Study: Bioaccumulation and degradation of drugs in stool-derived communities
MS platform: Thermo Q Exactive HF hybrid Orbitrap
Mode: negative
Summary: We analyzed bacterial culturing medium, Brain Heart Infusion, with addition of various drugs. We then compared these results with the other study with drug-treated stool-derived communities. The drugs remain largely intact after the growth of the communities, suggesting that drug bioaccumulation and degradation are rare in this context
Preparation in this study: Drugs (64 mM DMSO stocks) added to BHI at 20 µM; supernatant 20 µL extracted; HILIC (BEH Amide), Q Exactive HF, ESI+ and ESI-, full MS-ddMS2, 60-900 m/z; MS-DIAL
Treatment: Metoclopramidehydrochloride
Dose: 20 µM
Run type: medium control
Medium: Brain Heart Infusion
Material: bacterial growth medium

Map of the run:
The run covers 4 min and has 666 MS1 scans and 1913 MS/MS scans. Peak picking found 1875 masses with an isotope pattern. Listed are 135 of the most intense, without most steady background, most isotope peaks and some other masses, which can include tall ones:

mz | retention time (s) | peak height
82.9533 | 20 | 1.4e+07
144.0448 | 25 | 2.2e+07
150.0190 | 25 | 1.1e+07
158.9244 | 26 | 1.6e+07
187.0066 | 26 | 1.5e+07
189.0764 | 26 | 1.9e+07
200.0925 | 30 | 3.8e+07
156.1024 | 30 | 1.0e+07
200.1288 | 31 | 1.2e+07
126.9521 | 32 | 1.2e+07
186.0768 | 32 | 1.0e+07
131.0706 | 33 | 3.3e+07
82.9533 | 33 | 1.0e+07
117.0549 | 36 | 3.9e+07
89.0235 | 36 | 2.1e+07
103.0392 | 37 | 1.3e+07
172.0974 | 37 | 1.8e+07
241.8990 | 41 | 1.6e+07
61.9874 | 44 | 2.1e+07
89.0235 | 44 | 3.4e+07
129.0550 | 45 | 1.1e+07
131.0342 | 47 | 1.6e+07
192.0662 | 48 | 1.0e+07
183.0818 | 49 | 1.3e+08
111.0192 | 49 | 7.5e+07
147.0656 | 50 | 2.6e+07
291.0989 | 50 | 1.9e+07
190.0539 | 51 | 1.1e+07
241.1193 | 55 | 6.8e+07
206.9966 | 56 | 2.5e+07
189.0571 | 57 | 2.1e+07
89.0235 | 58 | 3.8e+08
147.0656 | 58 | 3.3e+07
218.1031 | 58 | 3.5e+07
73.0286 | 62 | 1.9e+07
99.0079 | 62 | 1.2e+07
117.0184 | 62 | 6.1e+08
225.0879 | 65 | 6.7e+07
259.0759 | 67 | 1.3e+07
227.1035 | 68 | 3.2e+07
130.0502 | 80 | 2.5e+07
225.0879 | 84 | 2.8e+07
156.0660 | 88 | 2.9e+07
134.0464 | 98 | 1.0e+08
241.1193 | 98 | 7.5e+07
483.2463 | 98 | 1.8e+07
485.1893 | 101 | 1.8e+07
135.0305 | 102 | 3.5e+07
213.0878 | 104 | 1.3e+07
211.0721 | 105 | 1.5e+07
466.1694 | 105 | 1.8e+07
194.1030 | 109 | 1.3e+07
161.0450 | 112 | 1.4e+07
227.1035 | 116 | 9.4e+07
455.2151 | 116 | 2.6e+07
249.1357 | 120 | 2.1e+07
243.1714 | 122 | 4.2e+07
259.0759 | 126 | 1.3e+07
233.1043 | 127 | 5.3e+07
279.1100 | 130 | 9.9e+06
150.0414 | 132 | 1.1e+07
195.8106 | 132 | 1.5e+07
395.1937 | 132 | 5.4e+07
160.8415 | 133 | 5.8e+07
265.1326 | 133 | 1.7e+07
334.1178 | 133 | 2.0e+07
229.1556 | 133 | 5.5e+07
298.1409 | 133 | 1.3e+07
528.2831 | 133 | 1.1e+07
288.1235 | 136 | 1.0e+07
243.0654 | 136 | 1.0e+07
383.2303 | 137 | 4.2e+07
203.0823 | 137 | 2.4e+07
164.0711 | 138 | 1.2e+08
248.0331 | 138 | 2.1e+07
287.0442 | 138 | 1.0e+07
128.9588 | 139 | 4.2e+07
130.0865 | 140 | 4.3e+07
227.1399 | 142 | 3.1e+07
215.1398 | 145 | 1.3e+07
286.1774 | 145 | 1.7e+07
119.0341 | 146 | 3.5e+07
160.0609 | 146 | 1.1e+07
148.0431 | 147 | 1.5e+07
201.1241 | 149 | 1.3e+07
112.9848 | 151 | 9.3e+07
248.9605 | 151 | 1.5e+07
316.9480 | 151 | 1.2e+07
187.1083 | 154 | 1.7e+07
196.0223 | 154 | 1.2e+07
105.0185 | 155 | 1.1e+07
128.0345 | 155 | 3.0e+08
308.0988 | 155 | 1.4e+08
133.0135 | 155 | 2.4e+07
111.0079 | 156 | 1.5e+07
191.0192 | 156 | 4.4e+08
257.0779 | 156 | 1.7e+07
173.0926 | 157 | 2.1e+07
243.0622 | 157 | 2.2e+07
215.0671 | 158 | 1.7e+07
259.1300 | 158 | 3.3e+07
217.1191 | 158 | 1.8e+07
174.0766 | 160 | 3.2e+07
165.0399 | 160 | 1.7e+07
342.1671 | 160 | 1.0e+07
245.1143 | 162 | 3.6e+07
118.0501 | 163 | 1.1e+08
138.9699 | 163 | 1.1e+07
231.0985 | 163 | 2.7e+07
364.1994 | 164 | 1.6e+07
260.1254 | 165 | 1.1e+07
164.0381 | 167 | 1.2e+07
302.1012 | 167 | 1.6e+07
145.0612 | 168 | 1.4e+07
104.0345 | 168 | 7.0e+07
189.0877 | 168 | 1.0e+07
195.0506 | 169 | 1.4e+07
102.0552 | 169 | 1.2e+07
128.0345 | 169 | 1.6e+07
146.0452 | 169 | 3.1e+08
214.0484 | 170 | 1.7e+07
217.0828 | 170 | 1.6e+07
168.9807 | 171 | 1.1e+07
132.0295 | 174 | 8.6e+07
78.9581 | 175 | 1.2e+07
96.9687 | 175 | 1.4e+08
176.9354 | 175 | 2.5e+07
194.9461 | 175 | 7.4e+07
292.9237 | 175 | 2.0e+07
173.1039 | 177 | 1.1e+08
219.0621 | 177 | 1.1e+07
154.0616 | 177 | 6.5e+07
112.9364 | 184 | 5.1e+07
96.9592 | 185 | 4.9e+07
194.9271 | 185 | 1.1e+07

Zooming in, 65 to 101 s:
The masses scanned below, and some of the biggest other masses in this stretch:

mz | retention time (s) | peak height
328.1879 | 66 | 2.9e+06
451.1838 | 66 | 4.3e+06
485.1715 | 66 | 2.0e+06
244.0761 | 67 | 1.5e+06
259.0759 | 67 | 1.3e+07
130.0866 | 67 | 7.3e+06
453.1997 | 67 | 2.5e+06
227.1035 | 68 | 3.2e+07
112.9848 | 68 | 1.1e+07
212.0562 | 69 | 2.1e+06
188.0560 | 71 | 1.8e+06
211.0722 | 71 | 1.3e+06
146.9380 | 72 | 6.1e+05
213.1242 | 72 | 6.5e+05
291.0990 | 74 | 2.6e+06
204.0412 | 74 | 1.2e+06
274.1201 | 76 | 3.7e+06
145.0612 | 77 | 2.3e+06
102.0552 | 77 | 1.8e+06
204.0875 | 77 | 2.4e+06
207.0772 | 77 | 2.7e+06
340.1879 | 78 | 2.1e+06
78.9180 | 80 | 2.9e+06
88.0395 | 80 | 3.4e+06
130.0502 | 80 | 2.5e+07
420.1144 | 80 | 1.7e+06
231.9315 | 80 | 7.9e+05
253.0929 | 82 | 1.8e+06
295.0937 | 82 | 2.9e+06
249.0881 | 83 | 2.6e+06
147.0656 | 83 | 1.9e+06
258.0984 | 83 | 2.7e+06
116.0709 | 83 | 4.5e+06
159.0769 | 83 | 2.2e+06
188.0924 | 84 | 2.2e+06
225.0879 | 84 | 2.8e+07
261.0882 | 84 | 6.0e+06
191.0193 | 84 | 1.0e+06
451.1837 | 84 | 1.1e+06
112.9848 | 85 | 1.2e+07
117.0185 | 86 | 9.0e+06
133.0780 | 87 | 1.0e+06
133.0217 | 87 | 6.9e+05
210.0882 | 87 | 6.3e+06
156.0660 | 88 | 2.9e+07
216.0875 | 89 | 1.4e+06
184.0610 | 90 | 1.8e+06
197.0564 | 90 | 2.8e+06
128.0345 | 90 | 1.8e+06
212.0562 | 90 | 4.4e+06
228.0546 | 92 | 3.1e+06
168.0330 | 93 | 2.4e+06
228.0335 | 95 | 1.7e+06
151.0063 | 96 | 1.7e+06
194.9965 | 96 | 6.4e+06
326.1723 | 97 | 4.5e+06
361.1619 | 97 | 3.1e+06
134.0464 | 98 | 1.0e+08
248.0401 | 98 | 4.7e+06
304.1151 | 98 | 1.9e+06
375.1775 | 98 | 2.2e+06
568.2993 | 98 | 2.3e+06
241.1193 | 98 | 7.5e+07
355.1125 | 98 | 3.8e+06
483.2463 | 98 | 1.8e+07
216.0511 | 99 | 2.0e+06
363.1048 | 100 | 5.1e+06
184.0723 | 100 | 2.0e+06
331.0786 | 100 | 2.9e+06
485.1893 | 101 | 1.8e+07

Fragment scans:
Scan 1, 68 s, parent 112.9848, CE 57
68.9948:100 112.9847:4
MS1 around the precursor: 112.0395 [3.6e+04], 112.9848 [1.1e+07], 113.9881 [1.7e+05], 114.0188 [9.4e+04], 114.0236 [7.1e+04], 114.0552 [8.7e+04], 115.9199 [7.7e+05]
[M-H]- of C2HF3O2, probably Trifluoroacetic acid, O=C(O)C(F)(F)F. (p = 0.76). Likely class: Carboxylic acids and derivatives. This scan alone may not settle the call.
Candidates for C2HF3O2 [M-H]-, with the chance of each:
  76% Trifluoroacetic acid, O=C(O)C(F)(F)F
  24% not listed
Peaks:
  112.9847 C2F3O2- (precursor)
  68.9948 CF3-

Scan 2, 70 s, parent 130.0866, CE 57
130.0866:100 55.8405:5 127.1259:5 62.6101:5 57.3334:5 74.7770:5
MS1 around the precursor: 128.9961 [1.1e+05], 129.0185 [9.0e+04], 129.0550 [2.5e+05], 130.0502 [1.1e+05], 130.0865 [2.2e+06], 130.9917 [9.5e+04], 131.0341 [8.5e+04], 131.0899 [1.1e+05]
Best ion formula, uncertain: C6H12NO2-. This scan alone may not settle the call.

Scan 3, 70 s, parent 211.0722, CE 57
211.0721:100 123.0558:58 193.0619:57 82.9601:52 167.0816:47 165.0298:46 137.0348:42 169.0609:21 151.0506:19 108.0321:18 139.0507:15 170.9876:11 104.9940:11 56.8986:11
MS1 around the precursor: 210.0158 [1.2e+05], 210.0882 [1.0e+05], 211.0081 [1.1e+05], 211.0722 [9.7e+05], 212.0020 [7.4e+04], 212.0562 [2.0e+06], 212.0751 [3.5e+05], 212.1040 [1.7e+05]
Neutral losses: H2O to 193.0619, C2H2O to 169.0609, CO2 to 167.0816, C2H6O to 165.0298.

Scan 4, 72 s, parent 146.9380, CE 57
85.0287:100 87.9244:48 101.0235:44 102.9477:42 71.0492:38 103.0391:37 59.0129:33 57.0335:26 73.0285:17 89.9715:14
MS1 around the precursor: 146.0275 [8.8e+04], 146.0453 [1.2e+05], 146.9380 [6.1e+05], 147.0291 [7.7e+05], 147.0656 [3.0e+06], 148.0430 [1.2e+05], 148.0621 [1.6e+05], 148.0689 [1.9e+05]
Neutral losses: CO2 to 102.9477. The spectrum may be mixed.

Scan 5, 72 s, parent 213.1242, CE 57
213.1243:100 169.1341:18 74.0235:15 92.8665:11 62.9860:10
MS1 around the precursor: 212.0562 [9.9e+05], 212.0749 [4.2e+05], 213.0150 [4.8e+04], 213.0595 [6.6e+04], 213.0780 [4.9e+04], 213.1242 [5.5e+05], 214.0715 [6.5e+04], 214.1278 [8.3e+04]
Likely formula C10H18N2O3 ([M-H]-, ion C10H17N2O3-). (p = 0.89). Likely class: Carboxylic acids and derivatives.
Candidates for C10H18N2O3 [M-H]-, with the chance of each:
  12% 2-(4-pyrrolidin-1-ylbutanoylamino)acetic acid, O=C(O)CNC(=O)CCCN1CCCC1 (in silico)
  88% not listed
Peaks:
  213.1243 C10H17N2O3- (precursor)
  169.1341 C9H17N2O-
  74.0235 C2H4NO2-

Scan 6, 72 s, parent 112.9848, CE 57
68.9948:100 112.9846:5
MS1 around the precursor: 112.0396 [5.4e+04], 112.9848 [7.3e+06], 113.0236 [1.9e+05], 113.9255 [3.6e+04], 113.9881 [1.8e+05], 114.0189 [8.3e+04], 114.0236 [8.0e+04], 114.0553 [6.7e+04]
[M-H]- of C2HF3O2, probably Trifluoroacetic acid, O=C(O)C(F)(F)F. (p = 0.78). Likely class: Carboxylic acids and derivatives. This scan alone may not settle the call.
Candidates for C2HF3O2 [M-H]-, with the chance of each:
  78% Trifluoroacetic acid, O=C(O)C(F)(F)F
  22% not listed
Peaks:
  112.9846 C2F3O2- (precursor)
  68.9948 CF3-

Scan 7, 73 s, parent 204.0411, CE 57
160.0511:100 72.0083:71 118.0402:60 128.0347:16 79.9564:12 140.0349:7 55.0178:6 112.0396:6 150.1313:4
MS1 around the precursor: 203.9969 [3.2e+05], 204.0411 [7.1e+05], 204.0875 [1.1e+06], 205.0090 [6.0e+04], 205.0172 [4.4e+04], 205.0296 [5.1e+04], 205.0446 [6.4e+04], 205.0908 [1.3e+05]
Likely formula C9H7N3O3 ([M-H]-, ion C9H6N3O3-). (p = 0.88) The spectrum may be mixed.
Peaks:
  160.0511 C8H6N3O-
  118.0402 C6H4N3-
  72.0083 C2H2NO2-
  55.0178 C3H3O-

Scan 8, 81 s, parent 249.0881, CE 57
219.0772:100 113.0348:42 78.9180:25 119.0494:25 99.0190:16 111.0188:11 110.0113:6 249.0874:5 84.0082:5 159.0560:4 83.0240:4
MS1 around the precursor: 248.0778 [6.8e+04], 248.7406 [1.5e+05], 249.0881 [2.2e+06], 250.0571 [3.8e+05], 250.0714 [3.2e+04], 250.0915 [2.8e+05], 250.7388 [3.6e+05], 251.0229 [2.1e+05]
The ion is C12H13N2O4-. (p = 0.99). Likely class: Carboxylic acids and derivatives.
Peaks:
  249.0874 C12H13N2O4- (precursor)
  219.0772 C11H11N2O3-
  159.0560 C9H7N2O-
  119.0494 C8H7O-
  113.0348 C4H5N2O2-
  111.0188 C4H3N2O2-
  99.0190 C3H3N2O2-
  84.0082 C3H2NO2-

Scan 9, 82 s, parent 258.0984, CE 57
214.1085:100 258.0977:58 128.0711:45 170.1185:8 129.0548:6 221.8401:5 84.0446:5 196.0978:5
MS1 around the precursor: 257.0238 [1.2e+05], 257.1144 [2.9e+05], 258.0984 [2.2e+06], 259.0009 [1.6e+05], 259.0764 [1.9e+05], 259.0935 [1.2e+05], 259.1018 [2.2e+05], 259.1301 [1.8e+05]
Best ion formula, uncertain: C11H16NO6-. (p = 0.52).
Candidates for C11H17NO6 [M-H]-, with the chance of each:
  5% 2-(oxane-2-carbonylamino)pentanedioic acid, O=C(O)CCC(NC(=O)C1CCCCO1)C(=O)O
  4% O=C(O)CCC(C(=O)O)N1CCCCC1C(=O)O (in silico)
  4% 2-[(2-methyloxolane-2-carbonyl)amino]pentanedioic acid, CC1(C(=O)NC(CCC(=O)O)C(=O)O)CCCO1
  87% not listed
Peaks:
  258.0977 C11H16NO6- (precursor)
  214.1085 C10H16NO4-
  196.0978 C10H14NO3-
  170.1185 C9H16NO2-
  129.0548 C6H9O3-
  128.0711 C6H10NO2-
  84.0446 C4H6NO-

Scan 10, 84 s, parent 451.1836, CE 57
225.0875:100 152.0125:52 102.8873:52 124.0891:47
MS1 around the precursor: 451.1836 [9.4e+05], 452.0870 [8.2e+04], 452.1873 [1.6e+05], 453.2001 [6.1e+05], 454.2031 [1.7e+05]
The ion is C20H27N4O8-. (p = 0.97). Likely class: Carboxylic acids and derivatives. Another ion of the same compound would help confirm this.
Peaks:
  225.0875 C10H13N2O4-

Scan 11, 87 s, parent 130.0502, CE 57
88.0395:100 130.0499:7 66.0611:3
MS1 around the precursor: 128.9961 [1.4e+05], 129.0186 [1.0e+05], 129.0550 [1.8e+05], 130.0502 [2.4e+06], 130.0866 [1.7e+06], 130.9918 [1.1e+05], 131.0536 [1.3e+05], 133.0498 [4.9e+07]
Likely formula C5H9NO3 ([M-H]-, ion C5H8NO3-). This scan alone may not settle the call. (p = 0.79).
Candidates for C5H9NO3 [M-H]-, with the chance of each:
  37% N-acetylalanine, CC(=O)NC(C)C(=O)O
  21% 2-(1-hydroxyethenylamino)propanoic acid, C=C(O)NC(C)C(=O)O
  8% N-Acetyl-beta-alanine, CC(=O)NCCC(=O)O
  34% not listed
Peaks:
  130.0499 C5H8NO3- (precursor)
  88.0395 C3H6NO2-

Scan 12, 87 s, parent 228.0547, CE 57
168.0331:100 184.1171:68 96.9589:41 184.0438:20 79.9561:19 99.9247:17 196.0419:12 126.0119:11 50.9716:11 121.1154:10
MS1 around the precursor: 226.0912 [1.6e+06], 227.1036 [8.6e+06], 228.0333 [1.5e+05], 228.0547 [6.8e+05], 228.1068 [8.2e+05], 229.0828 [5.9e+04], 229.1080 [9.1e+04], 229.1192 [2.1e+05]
Best ion formula, uncertain: C6H14NO6S-. (p = 0.89) Likely class: Organic sulfuric acids and derivatives. The spectrum may be mixed.
Candidates for C4H11NO4S [M+CH3COO]-, with the chance of each:
  9% [2-(dimethylamino)ethoxy]sulfonic acid, CN(C)CCOS(=O)(=O)O
  4% (2-amino-2-methylpropyl) hydrogen sulfate, CC(C)(N)COS(=O)(=O)O
  3% 2-(ethylamino)ethyl hydrogen sulfate, CCNCCOS(=O)(=O)O
  84% not listed
Peaks:
  168.0331 C4H10NO4S-
  96.9589 HO4S-

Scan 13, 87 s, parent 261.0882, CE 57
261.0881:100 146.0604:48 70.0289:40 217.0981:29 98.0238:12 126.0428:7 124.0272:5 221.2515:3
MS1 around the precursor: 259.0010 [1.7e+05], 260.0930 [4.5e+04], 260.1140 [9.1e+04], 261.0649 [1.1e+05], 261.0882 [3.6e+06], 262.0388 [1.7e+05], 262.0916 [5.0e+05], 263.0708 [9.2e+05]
[M-H]- of C13H14N2O4; a weak lead is O=C(O)CC1NC(=O)C(Cc2ccccc2)NC1=O or something close to it. (p = 0.67). Likely class: Carboxylic acids and derivatives.
Peaks:
  261.0881 C13H13N2O4- (precursor)
  217.0981 C12H13N2O2-
  146.0604 C9H8NO-
  98.0238 C4H4NO2-
  70.0289 C3H4NO-

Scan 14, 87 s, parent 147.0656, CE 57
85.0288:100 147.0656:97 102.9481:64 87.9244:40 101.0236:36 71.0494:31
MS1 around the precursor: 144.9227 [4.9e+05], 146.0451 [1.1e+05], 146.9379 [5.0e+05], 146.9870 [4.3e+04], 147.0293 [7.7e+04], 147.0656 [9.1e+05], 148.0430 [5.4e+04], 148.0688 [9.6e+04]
Best ion formula, uncertain: C6H11O4-. (p = 0.64).
Peaks:
  147.0656 C6H11O4- (precursor)
  101.0236 C4H5O3-
  85.0288 C4H5O2-
  71.0494 C4H7O-

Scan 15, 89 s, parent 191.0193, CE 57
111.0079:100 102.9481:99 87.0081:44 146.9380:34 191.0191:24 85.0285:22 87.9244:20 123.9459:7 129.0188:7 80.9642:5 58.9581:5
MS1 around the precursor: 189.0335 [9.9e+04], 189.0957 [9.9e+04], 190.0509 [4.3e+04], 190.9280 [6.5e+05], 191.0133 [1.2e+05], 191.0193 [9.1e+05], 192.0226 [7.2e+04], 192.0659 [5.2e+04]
[M-H]- of C6H8O7, probably Citric acid, O=C(O)CC(O)(CC(=O)O)C(=O)O. (p = 0.87). Likely class: Carboxylic acids and derivatives.
Candidates for C6H8O7 [M-H]-, with the chance of each:
  87% Citric acid, O=C(O)CC(O)(CC(=O)O)C(=O)O
  13% not listed
Peaks:
  191.0191 C6H7O7- (precursor)
  129.0188 C5H5O4-
  111.0079 C5H3O3-
  87.0081 C3H3O3-
  85.0285 C4H5O2-

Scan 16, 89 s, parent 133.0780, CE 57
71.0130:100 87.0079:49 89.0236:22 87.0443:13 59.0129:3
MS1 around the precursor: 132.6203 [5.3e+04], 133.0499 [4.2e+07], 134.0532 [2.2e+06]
No annotation. The spectrum may be mixed.

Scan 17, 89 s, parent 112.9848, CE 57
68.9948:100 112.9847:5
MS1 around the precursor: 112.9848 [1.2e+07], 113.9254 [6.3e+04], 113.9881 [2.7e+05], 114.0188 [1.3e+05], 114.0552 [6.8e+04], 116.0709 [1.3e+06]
[M-H]- of C2HF3O2, probably Trifluoroacetic acid, O=C(O)C(F)(F)F. (p = 0.77).
Candidates for C2HF3O2 [M-H]-, with the chance of each:
  77% Trifluoroacetic acid, O=C(O)C(F)(F)F
  23% not listed
Peaks:
  112.9847 C2F3O2- (precursor)
  68.9948 CF3-

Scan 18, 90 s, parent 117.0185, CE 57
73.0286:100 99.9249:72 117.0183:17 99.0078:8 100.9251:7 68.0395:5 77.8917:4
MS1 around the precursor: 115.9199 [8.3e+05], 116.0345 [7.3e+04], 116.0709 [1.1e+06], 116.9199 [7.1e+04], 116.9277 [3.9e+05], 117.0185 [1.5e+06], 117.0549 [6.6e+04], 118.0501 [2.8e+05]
[M-H]- of C4H6O4, probably Succinic acid, O=C(O)CCC(=O)O. (p = 0.75).
Candidates for C4H6O4 [M-H]-, with the chance of each:
  75% Succinic acid, O=C(O)CCC(=O)O
  25% not listed
Peaks:
  117.0183 C4H5O4- (precursor)
  99.0078 C4H3O3-
  73.0286 C3H5O2-

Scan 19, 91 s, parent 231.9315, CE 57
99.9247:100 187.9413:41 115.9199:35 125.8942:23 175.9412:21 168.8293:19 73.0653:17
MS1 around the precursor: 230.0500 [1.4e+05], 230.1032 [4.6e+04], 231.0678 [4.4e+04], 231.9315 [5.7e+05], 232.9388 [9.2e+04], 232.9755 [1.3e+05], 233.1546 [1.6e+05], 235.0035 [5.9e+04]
Reads as inorganic or metal-containing ion. (p = 0.80)

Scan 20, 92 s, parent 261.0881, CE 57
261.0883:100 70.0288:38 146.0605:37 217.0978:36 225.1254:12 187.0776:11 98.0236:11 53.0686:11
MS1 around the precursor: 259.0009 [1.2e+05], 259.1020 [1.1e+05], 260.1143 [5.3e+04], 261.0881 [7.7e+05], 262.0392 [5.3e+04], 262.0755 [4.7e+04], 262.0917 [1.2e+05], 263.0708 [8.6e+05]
[M-H]- of C13H14N2O4; a weak lead is O=C(O)CC1NC(=O)C(Cc2ccccc2)NC1=O or something close to it. (p = 0.64). Likely class: Carboxylic acids and derivatives.
Peaks:
  261.0883 C13H13N2O4- (precursor)
  217.0978 C12H13N2O2-
  146.0605 C9H8NO-
  98.0236 C4H4NO2-
  70.0288 C3H4NO-

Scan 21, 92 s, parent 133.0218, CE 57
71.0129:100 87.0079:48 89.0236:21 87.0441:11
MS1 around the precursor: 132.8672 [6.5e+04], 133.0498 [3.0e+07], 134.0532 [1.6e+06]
Unknown. The spectrum may be mixed.

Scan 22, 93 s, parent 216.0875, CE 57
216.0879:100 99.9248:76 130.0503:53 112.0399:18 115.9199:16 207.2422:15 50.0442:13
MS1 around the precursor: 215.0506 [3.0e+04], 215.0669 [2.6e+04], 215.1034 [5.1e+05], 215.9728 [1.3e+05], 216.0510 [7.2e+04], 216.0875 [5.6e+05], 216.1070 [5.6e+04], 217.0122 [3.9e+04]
The ion is C9H14NO5-. This scan alone may not settle the call.

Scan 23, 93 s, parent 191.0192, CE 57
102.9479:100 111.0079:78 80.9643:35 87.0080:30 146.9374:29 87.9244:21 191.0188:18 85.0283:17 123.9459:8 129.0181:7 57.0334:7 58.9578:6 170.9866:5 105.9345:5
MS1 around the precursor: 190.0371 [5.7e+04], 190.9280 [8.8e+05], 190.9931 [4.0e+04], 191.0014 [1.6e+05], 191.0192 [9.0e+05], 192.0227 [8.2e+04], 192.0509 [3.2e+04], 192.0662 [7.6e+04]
The ion is C6H7O7-. This scan alone may not settle the call. Some main peaks are unassigned, so the spectrum may be mixed. The spectrum may be mixed.

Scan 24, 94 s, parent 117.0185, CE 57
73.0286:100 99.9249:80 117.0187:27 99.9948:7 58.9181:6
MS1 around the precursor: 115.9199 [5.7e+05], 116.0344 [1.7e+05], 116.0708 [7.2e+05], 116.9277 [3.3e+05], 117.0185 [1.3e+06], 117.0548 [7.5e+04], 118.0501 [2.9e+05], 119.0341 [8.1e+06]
Best ion formula, uncertain: C4H5O4-. (p = 0.54).
Candidates for C4H6O4 [M-H]-, with the chance of each:
  36% Methylmalonic acid, CC(C(=O)O)C(=O)O
  3% Succinic acid, O=C(O)CCC(=O)O
  61% not listed
Peaks:
  117.0187 C4H5O4- (precursor)
  73.0286 C3H5O2-

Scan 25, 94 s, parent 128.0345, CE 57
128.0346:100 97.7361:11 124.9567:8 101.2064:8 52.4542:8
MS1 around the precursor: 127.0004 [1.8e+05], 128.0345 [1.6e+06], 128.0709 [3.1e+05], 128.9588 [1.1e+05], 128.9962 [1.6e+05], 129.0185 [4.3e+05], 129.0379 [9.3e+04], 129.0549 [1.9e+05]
Best ion formula, uncertain: C5H6NO3-. This scan alone may not settle the call.

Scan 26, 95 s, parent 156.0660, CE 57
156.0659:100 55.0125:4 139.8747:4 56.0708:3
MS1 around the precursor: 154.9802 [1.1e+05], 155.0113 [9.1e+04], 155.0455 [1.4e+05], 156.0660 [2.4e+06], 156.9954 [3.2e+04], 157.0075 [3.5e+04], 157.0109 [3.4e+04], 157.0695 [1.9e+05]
Best ion formula, uncertain: C7H10NO3-.

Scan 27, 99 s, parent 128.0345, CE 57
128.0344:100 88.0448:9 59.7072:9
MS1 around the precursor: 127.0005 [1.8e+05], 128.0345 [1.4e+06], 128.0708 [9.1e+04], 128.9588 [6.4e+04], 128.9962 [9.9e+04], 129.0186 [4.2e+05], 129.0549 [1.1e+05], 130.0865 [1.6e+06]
Best ion formula, uncertain: C5H6NO3-. This scan alone may not settle the call.

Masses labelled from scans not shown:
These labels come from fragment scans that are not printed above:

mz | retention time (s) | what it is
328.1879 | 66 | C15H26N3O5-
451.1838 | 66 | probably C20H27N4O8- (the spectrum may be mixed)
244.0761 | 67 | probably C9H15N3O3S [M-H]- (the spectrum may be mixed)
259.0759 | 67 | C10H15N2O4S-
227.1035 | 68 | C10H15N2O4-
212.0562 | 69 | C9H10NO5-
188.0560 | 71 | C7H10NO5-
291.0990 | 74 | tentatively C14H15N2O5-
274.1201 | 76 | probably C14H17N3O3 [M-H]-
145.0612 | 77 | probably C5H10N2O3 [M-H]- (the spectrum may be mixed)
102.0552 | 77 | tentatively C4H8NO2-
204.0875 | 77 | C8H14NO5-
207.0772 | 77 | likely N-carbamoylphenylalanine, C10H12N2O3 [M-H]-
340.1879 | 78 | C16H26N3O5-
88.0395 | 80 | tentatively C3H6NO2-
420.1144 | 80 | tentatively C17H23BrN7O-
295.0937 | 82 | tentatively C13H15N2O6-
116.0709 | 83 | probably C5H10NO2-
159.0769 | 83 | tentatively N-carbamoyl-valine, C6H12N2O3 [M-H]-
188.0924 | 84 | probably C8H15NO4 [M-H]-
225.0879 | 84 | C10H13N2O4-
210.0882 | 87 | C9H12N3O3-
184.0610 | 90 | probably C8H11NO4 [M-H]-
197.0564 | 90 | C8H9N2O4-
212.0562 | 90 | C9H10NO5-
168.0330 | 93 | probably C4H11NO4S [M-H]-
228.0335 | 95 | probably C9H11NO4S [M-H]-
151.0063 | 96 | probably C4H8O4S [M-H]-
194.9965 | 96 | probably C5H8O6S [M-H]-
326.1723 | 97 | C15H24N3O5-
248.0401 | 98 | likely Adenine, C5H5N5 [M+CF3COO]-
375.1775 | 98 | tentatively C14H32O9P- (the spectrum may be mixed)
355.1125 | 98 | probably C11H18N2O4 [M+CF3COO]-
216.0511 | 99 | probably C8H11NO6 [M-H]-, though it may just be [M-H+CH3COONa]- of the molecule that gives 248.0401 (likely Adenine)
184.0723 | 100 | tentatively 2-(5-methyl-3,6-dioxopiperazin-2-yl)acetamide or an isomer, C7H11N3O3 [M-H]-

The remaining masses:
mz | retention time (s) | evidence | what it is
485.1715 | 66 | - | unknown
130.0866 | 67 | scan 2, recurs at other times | tentatively C6H12NO2- (perhaps background, or a peak's tail)
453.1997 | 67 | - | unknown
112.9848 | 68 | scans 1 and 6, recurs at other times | likely Trifluoroacetic acid, C2HF3O2 [M-H]-, usually a lab contaminant (perhaps background, or a peak's tail)
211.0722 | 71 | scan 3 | unknown
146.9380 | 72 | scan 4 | unknown
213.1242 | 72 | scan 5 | probably C10H18N2O3 [M-H]-
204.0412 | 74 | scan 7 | probably C9H7N3O3 [M-H]- (the spectrum may be mixed)
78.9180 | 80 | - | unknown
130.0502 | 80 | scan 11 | probably C5H9NO3 [M-H]-
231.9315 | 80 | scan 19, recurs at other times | probably an inorganic or metal-containing ion (perhaps background, or a peak's tail)
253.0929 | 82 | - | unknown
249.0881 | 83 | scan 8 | C12H13N2O4-
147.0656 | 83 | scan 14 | tentatively C6H11O4-
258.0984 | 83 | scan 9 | tentatively C11H16NO6-
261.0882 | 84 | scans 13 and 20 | tentatively O=C(O)CC1NC(=O)C(Cc2ccccc2)NC1=O or an isomer, C13H14N2O4 [M-H]-
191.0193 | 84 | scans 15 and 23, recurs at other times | likely Citric acid, C6H8O7 [M-H]- (perhaps background, or a peak's tail)
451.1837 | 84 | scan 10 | probably C20H27N4O8-
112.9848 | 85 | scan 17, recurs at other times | likely Trifluoroacetic acid, C2HF3O2 [M-H]-, usually a lab contaminant (perhaps background, or a peak's tail)
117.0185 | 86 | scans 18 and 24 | likely Succinic acid, C4H6O4 [M-H]-
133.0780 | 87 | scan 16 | unknown
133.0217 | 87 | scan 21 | unknown
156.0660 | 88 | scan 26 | tentatively C7H10NO3-
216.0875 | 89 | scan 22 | probably C9H14NO5-
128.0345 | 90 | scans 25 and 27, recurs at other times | tentatively C5H6NO3- (perhaps background, or a peak's tail)
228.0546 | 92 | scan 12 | tentatively C6H14NO6S- (the spectrum may be mixed)
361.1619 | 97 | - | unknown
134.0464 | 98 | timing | probably [M-H]- of the molecule that gives 248.0401 (likely Adenine)
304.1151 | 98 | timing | probably [M+NO3]- of the molecule that gives 355.1125 (C11H18N2O4)
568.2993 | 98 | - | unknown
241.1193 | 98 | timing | probably [M-H]- of the molecule that gives 355.1125 (C11H18N2O4)
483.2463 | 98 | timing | probably [2M-H]- of the molecule that gives 355.1125 (C11H18N2O4)
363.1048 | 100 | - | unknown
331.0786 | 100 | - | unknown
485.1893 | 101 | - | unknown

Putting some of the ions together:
- At 98 s, 2 masses probably come from one molecule, likely Adenine (C5H5N5): 248.0401 [M+CF3COO]- and 134.0464 [M-H]-.
- At 98 s, 4 masses probably come from one molecule, C11H18N2O4: 355.1125 [M+CF3COO]-, 241.1193 [M-H]-, 304.1151 [M+NO3]- and 483.2463 [2M-H]-.